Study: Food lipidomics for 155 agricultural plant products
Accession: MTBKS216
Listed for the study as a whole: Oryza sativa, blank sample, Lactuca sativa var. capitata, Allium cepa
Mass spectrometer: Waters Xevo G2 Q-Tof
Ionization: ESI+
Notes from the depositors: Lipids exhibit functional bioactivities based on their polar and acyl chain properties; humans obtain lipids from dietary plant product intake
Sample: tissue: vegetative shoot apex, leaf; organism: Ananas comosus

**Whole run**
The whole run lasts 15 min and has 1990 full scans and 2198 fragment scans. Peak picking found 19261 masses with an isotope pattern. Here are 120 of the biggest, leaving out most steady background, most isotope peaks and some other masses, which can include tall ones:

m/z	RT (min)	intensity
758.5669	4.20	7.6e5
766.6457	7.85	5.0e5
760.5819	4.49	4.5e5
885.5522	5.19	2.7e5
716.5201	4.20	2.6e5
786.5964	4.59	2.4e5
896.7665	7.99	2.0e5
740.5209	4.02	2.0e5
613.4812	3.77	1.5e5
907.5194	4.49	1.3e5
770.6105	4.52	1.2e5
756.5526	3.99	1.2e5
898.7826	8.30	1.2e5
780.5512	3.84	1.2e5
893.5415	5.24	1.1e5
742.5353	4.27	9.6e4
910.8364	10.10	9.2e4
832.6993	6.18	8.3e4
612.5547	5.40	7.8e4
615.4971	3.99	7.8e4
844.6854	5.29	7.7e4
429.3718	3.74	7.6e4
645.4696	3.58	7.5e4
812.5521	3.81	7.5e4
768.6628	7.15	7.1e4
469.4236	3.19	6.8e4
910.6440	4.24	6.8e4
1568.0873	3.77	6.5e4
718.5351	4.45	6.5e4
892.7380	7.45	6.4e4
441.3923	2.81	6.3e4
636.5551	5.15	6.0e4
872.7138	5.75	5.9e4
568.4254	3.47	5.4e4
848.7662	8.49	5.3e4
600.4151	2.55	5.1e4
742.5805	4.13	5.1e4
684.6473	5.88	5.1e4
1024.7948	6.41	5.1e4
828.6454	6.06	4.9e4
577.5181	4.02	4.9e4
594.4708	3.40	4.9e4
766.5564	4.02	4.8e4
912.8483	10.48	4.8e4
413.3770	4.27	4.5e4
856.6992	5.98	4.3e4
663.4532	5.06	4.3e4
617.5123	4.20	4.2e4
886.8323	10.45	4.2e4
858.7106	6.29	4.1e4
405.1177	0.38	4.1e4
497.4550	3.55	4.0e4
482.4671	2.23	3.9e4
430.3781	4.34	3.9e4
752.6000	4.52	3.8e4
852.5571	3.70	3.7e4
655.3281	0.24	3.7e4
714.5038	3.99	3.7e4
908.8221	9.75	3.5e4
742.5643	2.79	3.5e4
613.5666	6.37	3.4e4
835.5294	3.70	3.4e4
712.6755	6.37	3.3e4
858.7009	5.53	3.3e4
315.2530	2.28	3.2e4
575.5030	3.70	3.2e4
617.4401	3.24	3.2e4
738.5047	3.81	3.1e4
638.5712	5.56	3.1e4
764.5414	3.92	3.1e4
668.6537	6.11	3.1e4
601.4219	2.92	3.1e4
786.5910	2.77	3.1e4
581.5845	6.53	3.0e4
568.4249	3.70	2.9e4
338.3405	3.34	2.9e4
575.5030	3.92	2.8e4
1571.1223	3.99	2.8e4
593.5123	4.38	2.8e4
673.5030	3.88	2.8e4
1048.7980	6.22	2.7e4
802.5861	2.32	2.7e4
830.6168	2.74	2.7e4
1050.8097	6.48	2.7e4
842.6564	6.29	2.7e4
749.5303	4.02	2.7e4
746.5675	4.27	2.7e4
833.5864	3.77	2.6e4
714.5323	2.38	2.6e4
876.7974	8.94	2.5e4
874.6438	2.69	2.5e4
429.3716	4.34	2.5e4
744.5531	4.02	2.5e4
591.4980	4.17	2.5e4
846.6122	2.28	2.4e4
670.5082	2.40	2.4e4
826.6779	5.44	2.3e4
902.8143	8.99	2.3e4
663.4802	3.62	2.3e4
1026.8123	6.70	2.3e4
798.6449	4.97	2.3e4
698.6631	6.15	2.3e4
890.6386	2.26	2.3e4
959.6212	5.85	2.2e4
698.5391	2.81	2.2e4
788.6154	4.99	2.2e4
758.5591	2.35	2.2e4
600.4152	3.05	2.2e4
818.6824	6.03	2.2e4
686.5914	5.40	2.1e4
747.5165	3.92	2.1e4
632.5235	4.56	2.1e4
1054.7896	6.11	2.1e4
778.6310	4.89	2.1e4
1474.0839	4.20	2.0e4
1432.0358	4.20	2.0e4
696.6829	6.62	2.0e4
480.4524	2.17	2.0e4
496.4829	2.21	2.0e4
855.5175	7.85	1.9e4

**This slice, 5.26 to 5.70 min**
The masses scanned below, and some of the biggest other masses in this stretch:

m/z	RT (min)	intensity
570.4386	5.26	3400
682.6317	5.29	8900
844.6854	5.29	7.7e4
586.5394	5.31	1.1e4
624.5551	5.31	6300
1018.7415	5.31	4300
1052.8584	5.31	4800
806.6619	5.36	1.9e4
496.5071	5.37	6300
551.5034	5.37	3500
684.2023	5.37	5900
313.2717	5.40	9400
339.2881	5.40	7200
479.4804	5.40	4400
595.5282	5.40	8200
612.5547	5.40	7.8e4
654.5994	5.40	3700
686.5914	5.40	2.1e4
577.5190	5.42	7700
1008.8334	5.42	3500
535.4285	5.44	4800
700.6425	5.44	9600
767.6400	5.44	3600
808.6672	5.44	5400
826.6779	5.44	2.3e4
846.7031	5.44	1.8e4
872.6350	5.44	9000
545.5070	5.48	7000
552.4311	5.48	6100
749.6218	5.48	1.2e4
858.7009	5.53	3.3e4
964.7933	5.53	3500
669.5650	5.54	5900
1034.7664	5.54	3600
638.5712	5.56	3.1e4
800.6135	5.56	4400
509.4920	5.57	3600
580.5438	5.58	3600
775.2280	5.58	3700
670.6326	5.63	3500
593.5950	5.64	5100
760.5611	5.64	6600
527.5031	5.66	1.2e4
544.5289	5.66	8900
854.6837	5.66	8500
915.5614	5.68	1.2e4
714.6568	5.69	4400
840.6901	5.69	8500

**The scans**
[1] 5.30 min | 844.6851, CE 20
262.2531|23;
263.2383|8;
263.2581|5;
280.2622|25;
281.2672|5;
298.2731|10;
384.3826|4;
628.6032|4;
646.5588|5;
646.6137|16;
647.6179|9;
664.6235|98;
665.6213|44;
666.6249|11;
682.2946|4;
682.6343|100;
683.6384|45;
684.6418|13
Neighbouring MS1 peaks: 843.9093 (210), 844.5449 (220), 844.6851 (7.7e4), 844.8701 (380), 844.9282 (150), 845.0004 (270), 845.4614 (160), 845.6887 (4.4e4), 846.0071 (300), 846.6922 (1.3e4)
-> C48H94NO10+; most likely C48H93NO10 as [M+H]+. No structure assigned. Estimated probability 0.97. Likely class: Sphingolipids.
Annotated peaks:
m/z 262.2531 C18H32N+
m/z 263.2383 C18H31O+
m/z 280.2622 C18H34NO+
m/z 298.2731 C18H36NO2+
m/z 384.3826 C24H50NO2+
m/z 646.5588 C37H76NO7+
m/z 646.6137 C42H80NO3+
m/z 664.6235 C42H82NO4+
m/z 665.6213 C46H81O2+
m/z 682.6343 C42H84NO5+

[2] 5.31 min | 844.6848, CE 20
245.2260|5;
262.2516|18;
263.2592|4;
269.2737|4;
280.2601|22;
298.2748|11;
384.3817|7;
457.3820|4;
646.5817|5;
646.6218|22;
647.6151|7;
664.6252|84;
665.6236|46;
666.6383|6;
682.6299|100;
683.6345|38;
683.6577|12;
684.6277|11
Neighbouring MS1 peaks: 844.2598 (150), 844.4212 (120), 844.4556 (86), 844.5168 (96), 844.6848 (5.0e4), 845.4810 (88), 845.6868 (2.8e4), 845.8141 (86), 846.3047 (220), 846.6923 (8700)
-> C48H94NO10+; most likely C48H93NO10 as [M+H]+. No structure assigned. Estimated probability 0.95.
Annotated peaks:
m/z 245.2260 C18H29+
m/z 262.2516 C18H32N+
m/z 298.2748 C18H36NO2+
m/z 384.3817 C24H50NO2+
m/z 457.3820 C34H49+
m/z 647.6151 C46H79O+
m/z 664.6252 C42H82NO4+
m/z 665.6236 C46H81O2+
m/z 666.6383 C42H84NO4+
m/z 682.6299 C42H84NO5+
m/z 684.6277 C45H82NO3+

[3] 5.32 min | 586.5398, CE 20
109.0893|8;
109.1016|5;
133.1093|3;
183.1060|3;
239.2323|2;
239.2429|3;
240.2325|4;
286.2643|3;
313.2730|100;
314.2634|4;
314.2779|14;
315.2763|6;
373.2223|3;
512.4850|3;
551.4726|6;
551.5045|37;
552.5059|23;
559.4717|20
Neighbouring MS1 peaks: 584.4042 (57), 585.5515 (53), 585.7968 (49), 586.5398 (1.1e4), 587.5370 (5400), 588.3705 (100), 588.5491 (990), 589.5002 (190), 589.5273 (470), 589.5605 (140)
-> The fragments point to diacylglycerol: DG 16:0_16:0, C35H68O5, [M+NH4]+.
Annotated peaks:
m/z 109.1016 C8H13+
m/z 313.2730 C19H37O3+
m/z 551.5045 C35H67O4+ (loss of H2O + NH3)

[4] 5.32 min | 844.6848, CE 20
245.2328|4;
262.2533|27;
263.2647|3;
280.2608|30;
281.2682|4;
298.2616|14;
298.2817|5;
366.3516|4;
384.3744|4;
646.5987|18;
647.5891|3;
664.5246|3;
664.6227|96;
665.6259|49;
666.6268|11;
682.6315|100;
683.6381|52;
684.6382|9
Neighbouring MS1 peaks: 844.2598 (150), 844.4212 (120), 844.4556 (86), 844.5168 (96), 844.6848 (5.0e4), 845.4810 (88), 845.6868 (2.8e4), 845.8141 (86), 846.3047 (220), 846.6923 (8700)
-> C48H94NO10+; most likely C48H93NO10 as [M+H]+. No structure assigned. Estimated probability 0.95. Likely class: Sphingolipids.
Annotated peaks:
m/z 262.2533 C18H32N+
m/z 646.5987 C38H80NO6+
m/z 664.6227 C42H82NO4+
m/z 665.6259 C46H81O2+
m/z 682.6315 C42H84NO5+
m/z 683.6381 C46H83O3+

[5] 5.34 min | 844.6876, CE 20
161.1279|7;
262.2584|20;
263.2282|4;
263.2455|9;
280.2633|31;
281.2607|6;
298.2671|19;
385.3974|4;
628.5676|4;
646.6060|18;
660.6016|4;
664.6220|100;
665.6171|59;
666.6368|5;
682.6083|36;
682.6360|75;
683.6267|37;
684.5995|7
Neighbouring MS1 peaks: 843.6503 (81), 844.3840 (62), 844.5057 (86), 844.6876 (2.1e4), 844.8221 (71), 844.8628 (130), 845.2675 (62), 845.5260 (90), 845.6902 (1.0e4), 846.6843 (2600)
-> C48H94NO10+; most likely C48H93NO10 as [M+H]+. No structure assigned. Estimated probability 0.94. Likely class: Sphingolipids.
Annotated peaks:
m/z 280.2633 C18H34NO+
m/z 298.2671 C22H34+•
m/z 646.6060 C46H78O+•
m/z 664.6220 C42H82NO4+
m/z 666.6368 C42H84NO4+
m/z 682.6360 C42H84NO5+

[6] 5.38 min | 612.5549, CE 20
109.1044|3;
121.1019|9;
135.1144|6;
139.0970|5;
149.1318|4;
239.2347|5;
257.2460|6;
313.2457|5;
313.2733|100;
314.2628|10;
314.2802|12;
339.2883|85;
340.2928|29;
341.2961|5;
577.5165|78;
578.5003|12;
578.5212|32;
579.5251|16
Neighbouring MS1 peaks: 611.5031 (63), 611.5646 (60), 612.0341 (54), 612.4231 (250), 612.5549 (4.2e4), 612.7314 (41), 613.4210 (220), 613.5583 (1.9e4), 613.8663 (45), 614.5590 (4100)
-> The fragments point to diacylglycerol: DG 16:0_18:1, C37H70O5, [M+NH4]+.
Annotated peaks:
m/z 121.1019 C9H13+
m/z 149.1318 C11H17+
m/z 257.2460 C16H33O2+
m/z 313.2733 C19H37O3+
m/z 339.2883 C21H39O3+
m/z 577.5165 C37H69O4+ (loss of H2O + NH3)

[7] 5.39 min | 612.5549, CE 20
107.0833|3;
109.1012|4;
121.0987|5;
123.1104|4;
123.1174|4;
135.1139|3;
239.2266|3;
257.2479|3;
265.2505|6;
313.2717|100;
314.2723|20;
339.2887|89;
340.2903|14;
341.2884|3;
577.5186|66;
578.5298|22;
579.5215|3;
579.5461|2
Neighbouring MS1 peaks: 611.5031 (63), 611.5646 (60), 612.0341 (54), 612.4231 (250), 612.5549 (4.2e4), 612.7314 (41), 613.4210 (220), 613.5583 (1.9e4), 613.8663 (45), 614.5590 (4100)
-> diacylglycerol; DG 16:0_18:1; C37H70O5; [M+NH4]+.
Annotated peaks:
m/z 109.1012 C8H13+
m/z 123.1174 C9H15+
m/z 313.2717 C19H37O3+
m/z 339.2887 C21H39O3+
m/z 577.5186 C37H69O4+ (loss of H2O + NH3)

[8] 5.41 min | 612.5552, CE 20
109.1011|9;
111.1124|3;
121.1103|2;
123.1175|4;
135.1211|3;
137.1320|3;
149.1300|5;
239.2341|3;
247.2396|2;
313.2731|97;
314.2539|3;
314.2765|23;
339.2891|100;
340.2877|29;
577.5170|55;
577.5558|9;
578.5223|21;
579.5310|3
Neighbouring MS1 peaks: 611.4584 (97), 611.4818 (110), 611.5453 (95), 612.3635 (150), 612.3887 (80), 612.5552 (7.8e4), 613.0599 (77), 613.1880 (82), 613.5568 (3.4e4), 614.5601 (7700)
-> Fragments are those of a diacylglycerol. Mass fits DG 16:0_18:1, C37H70O5, as [M+NH4]+.
Annotated peaks:
m/z 109.1011 C8H13+
m/z 313.2731 C19H37O3+
m/z 339.2891 C21H39O3+
m/z 577.5170 C37H69O4+ (loss of H2O + NH3)

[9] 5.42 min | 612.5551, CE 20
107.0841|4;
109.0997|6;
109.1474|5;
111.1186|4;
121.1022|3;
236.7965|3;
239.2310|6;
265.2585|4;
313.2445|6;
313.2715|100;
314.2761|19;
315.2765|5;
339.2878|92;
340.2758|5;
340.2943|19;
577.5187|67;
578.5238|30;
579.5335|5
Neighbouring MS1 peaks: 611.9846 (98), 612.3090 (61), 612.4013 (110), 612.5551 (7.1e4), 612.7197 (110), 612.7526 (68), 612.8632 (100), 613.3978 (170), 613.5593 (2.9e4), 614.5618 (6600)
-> Fragments are those of a diacylglycerol. Mass fits DG 16:0_18:1, C37H70O5, as [M+NH4]+.
Annotated peaks:
m/z 313.2715 C19H37O3+
m/z 339.2878 C21H39O3+
m/z 577.5187 C37H69O4+ (loss of H2O + NH3)

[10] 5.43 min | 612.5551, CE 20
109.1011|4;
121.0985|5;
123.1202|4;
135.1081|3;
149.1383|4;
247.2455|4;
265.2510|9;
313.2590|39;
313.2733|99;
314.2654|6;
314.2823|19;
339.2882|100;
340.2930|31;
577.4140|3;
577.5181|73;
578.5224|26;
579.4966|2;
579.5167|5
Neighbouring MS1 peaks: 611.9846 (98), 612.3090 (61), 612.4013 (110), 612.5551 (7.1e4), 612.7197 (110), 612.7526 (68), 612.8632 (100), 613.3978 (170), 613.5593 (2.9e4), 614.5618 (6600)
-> Composition C37H74NO5+; not identified further. Estimated probability 1.00.
Annotated peaks:
m/z 265.2510 C18H33O+
m/z 313.2733 C19H37O3+
m/z 339.2882 C21H39O3+
m/z 577.5181 C37H69O4+ (loss of H2O + NH3)

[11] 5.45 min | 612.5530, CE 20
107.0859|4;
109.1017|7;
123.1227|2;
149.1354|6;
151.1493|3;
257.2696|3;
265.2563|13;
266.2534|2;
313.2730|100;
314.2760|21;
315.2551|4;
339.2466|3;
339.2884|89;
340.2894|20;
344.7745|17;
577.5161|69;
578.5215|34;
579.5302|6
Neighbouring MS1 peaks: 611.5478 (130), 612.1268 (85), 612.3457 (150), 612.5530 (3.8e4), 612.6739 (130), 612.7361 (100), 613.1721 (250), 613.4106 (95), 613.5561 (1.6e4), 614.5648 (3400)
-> Lipid: DG 16:0_18:1 (C37H70O5, [M+NH4]+).
Annotated peaks:
m/z 109.1017 C8H13+
m/z 313.2730 C19H37O3+
m/z 339.2884 C21H39O3+
m/z 577.5161 C37H69O4+ (loss of H2O + NH3)

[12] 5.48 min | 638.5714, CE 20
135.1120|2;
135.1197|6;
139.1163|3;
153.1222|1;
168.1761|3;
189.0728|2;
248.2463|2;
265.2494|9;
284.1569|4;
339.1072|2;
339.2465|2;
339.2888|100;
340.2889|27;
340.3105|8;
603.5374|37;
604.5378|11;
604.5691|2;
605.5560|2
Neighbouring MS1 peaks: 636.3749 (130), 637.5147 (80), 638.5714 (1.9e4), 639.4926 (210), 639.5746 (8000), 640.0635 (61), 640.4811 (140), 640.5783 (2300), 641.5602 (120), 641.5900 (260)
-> Fragments are those of a diacylglycerol. Mass fits DG 18:1_18:1, C39H72O5, as [M+NH4]+.
Annotated peaks:
m/z 339.2888 C21H39O3+
m/z 603.5374 C39H71O4+ (loss of H2O + NH3)

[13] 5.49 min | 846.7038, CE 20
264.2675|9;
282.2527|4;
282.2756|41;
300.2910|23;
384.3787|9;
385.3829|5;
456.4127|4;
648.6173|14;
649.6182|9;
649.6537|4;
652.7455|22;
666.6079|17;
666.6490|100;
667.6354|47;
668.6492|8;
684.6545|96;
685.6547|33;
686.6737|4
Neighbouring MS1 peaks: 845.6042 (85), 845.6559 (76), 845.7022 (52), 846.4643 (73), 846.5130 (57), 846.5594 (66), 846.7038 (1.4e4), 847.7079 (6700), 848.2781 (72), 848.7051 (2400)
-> C48H96NO10+; most likely C48H95NO10 as [M+H]+. No structure assigned. Estimated probability 0.94. Likely class: Sphingolipids.
Annotated peaks:
m/z 264.2675 C18H34N+
m/z 300.2910 C18H38NO2+
m/z 385.3829 C28H49+
m/z 648.6173 C46H80O+•
m/z 666.6079 C41H80NO5+
m/z 667.6354 C46H83O2+
m/z 684.6545 C42H86NO5+

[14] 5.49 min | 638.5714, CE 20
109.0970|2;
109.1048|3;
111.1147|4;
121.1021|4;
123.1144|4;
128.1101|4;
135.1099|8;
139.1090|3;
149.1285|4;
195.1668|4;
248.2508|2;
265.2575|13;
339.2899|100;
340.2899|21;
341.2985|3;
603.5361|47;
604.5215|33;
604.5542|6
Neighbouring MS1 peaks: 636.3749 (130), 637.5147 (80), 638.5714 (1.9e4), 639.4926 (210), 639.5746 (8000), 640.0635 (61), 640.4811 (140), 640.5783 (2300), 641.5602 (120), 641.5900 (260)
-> DG 18:1_18:1, C39H72O5, [M+NH4]+; diacylglycerol by its class-specific fragments.
Annotated peaks:
m/z 339.2899 C21H39O3+
m/z 603.5361 C39H71O4+ (loss of H2O + NH3)

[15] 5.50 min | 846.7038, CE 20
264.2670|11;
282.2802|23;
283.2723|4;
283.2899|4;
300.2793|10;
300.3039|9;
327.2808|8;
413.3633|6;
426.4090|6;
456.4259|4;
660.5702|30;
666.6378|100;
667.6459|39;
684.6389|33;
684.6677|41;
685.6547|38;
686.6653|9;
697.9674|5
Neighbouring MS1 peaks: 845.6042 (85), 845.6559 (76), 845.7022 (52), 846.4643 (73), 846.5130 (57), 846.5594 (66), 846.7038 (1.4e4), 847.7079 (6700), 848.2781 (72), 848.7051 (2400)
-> C48H96NO10+; most likely C48H95NO10 as [M+H]+. No structure assigned. Estimated probability 0.90.
Annotated peaks:
m/z 264.2670 C18H34N+
m/z 282.2802 C18H36NO+
m/z 300.2793 C22H36+•
m/z 413.3633 C25H49O4+
m/z 426.4090 C30H52N+
m/z 666.6378 C42H84NO4+
m/z 684.6389 C46H84O3+•
m/z 684.6677 C46H86NO2+
m/z 686.6653 C42H88NO5+

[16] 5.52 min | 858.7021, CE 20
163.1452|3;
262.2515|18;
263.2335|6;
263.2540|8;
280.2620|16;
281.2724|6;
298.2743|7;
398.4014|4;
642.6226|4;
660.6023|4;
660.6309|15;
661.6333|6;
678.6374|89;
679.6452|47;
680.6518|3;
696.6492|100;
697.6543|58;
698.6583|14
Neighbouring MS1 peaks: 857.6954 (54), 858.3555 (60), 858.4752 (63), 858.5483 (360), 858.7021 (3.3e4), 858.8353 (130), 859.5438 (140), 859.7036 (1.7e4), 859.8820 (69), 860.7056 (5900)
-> C49H96NO10+; most likely C49H95NO10 as [M+H]+. No structure assigned. Estimated probability 0.97. Likely class: Sphingolipids.
Annotated peaks:
m/z 262.2515 C18H32N+
m/z 280.2620 C18H34NO+
m/z 298.2743 C18H36NO2+
m/z 398.4014 C25H52NO2+
m/z 660.6309 C43H82NO3+
m/z 678.6374 C43H84NO4+
m/z 696.6492 C43H86NO5+
m/z 697.6543 C47H85O3+

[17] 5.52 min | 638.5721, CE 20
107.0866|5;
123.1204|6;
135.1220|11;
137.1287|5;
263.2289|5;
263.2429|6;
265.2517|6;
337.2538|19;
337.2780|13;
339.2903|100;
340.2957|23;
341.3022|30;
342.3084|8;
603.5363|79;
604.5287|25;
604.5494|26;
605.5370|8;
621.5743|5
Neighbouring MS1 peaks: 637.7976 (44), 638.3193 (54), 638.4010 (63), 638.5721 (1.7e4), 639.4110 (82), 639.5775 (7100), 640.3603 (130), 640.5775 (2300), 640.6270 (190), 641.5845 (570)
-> Composition C39H76NO5+; not identified further. Estimated probability 0.99. Likely class: Glycerolipids.
Annotated peaks:
m/z 107.0866 C8H11+
m/z 265.2517 C18H33O+
m/z 337.2538 C24H33O+
m/z 337.2780 C24H35N+•
m/z 339.2903 C21H39O3+
m/z 603.5363 C39H71O4+ (loss of H2O + NH3)
m/z 604.5287 C38H70NO4+

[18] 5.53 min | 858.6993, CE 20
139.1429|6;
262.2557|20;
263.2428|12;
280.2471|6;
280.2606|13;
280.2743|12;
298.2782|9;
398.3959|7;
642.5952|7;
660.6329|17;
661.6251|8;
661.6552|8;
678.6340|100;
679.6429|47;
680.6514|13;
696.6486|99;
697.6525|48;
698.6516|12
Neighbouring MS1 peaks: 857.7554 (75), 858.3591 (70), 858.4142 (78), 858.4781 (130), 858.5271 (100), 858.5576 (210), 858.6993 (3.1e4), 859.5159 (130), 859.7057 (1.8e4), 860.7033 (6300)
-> C49H96NO10+; most likely C49H95NO10 as [M+H]+. No structure assigned. Estimated probability 0.96. Likely class: Sphingolipids.
Annotated peaks:
m/z 660.6329 C43H82NO3+
m/z 661.6251 C47H81O+
m/z 678.6340 C47H82O2+•
m/z 679.6429 C47H83O2+
m/z 680.6514 C43H86NO4+
m/z 696.6486 C43H86NO5+

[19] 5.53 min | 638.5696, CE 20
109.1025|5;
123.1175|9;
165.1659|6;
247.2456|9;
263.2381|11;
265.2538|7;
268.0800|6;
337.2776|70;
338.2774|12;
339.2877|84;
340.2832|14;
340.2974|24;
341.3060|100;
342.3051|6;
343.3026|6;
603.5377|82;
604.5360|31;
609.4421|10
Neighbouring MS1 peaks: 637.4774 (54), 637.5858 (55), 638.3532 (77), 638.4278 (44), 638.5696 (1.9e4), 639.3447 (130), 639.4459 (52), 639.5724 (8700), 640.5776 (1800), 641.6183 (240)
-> Composition C39H76NO5+; not identified further. Estimated probability 1.00. Likely class: Glycerolipids.
Annotated peaks:
m/z 123.1175 C9H15+
m/z 263.2381 C18H31O+
m/z 265.2538 C18H33O+
m/z 337.2776 C24H35N+•
m/z 339.2877 C21H39O3+
m/z 340.2832 C20H38NO3+
m/z 341.3060 C21H41O3+
m/z 603.5377 C39H71O4+ (loss of H2O + NH3)

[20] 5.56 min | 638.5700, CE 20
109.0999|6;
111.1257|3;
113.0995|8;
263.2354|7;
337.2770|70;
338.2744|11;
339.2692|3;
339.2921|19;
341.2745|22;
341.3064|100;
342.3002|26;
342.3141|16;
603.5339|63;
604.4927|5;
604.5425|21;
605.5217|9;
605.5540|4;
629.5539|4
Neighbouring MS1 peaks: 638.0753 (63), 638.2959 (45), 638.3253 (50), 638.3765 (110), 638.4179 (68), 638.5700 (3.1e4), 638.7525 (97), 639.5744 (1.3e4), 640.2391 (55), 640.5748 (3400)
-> Composition C39H76NO5+; not identified further. Estimated probability 0.99. Likely class: Glycerolipids.
Annotated peaks:
m/z 263.2354 C18H31O+
m/z 337.2770 C24H35N+•
m/z 339.2921 C24H37N+•
m/z 341.3064 C21H41O3+
m/z 342.3002 C20H40NO3+
m/z 342.3141 C24H40N+
m/z 603.5339 C39H71O4+ (loss of H2O + NH3)
m/z 604.5425 C39H72O4+•

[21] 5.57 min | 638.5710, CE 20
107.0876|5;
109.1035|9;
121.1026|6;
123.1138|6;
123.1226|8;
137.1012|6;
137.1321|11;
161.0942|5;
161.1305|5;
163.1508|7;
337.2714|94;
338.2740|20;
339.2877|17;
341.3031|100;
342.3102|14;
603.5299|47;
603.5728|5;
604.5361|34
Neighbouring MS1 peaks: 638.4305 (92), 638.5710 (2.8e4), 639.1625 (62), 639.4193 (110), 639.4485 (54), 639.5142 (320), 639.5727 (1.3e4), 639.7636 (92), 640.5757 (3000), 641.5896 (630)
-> Level 3: DG 18:0_18:2 | C39H72O5 | [M+NH4]+.
Annotated peaks:
m/z 137.1321 C10H17+
m/z 337.2714 C21H37O3+
m/z 339.2877 C21H39O3+
m/z 341.3031 C21H41O3+

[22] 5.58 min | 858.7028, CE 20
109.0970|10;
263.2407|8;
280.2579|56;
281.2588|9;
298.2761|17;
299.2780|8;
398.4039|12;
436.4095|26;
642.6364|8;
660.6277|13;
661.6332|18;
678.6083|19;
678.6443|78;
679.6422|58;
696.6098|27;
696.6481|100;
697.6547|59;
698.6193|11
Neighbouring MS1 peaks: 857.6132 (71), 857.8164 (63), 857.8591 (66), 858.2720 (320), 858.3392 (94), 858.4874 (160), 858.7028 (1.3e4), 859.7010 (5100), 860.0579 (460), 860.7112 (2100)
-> C49H96NO10+; most likely C49H95NO10 as [M+H]+. No structure assigned. Estimated probability 0.92. Likely class: Sphingolipids.
Annotated peaks:
m/z 298.2761 C18H36NO2+
m/z 436.4095 C32H52+•
m/z 642.6364 C40H84NO4+
m/z 660.6277 C43H82NO3+
m/z 678.6443 C43H84NO4+
m/z 679.6422 C47H83O2+
m/z 696.6098 C42H82NO6+
m/z 696.6481 C43H86NO5+
m/z 698.6193 C46H82O4+•

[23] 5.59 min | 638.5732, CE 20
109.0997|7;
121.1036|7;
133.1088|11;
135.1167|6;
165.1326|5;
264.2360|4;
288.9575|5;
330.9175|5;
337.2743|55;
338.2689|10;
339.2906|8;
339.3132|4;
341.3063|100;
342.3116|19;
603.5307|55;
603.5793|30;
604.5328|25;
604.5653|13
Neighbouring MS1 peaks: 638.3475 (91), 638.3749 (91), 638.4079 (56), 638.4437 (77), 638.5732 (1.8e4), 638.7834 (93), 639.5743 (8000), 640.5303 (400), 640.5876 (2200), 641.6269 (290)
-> Composition C39H76NO5+; not identified further. Estimated probability 0.99. Likely class: Glycerolipids.
Annotated peaks:
m/z 135.1167 C10H15+
m/z 337.2743 C21H37O3+
m/z 338.2689 C20H36NO3+
m/z 339.2906 C21H39O3+
m/z 341.3063 C21H41O3+
m/z 603.5307 C39H71O4+ (loss of H2O + NH3)

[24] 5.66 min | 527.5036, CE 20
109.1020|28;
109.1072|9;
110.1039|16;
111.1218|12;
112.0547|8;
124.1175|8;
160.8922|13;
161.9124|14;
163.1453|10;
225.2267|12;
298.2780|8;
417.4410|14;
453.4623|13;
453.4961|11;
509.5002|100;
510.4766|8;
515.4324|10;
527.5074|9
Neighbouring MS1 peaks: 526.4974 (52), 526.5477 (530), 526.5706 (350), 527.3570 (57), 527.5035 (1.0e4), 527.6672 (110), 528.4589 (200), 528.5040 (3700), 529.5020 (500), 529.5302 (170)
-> Ion formula probably C33H67O4+.

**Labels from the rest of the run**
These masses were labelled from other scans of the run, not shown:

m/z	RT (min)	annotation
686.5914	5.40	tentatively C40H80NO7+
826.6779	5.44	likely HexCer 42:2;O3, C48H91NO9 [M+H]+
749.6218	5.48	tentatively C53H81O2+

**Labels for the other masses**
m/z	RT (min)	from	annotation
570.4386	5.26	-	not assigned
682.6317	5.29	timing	probably an in-source fragment of the molecule that gives 844.6854 (C48H93NO10)
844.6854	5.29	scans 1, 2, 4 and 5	probably C48H93NO10 [M+H]+
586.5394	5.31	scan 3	DG 16:0_16:0, C35H68O5 [M+NH4]+
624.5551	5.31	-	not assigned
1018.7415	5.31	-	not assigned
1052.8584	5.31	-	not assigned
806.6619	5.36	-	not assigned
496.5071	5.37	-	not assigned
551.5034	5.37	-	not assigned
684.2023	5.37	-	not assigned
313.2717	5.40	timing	probably an in-source fragment of the molecule that gives 612.5547 (DG 16:0_18:1)
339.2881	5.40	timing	probably an in-source fragment of the molecule that gives 612.5547 (DG 16:0_18:1)
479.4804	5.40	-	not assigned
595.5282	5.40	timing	probably [M+H]+ of the molecule that gives 612.5547 (DG 16:0_18:1)
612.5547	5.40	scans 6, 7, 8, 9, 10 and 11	DG 16:0_18:1, C37H70O5 [M+NH4]+
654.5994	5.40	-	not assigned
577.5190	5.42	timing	probably [M+H-H2O]+ of the molecule that gives 612.5547 (DG 16:0_18:1)
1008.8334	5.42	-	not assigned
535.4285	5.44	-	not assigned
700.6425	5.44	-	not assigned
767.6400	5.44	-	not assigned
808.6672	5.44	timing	probably [M+H-H2O]+ of the molecule that gives 826.6779 (likely HexCer 42:2;O3)
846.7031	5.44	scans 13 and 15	probably C48H95NO10 [M+H]+
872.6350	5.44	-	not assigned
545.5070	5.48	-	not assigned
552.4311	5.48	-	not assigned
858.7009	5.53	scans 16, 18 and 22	probably C49H95NO10 [M+H]+
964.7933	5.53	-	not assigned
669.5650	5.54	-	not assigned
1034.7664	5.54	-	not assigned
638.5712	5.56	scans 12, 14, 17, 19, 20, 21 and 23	DG 18:1_18:1, C39H72O5 [M+NH4]+
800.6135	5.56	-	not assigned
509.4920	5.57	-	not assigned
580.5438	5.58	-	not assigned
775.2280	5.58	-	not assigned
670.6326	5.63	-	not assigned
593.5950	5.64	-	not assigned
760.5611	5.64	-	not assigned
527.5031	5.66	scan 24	tentatively C33H67O4+
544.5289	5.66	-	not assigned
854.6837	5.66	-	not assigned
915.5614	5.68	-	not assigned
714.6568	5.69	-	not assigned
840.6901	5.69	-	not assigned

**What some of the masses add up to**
- At 5.29 min, 2 masses probably come from one molecule, C48H93NO10: 844.6854 [M+H]+ and 682.6317 fragment.
- At 5.40 min, 5 masses probably come from one molecule, DG 16:0_18:1 (C37H70O5): 612.5547 [M+NH4]+, 595.5282 [M+H]+, 577.5190 [M+H-H2O]+, 313.2717 fragment and 339.2881 fragment.
- At 5.44 min, 2 masses probably come from one molecule, likely HexCer 42:2;O3 (C48H91NO9): 826.6779 [M+H]+ and 808.6672 [M+H-H2O]+.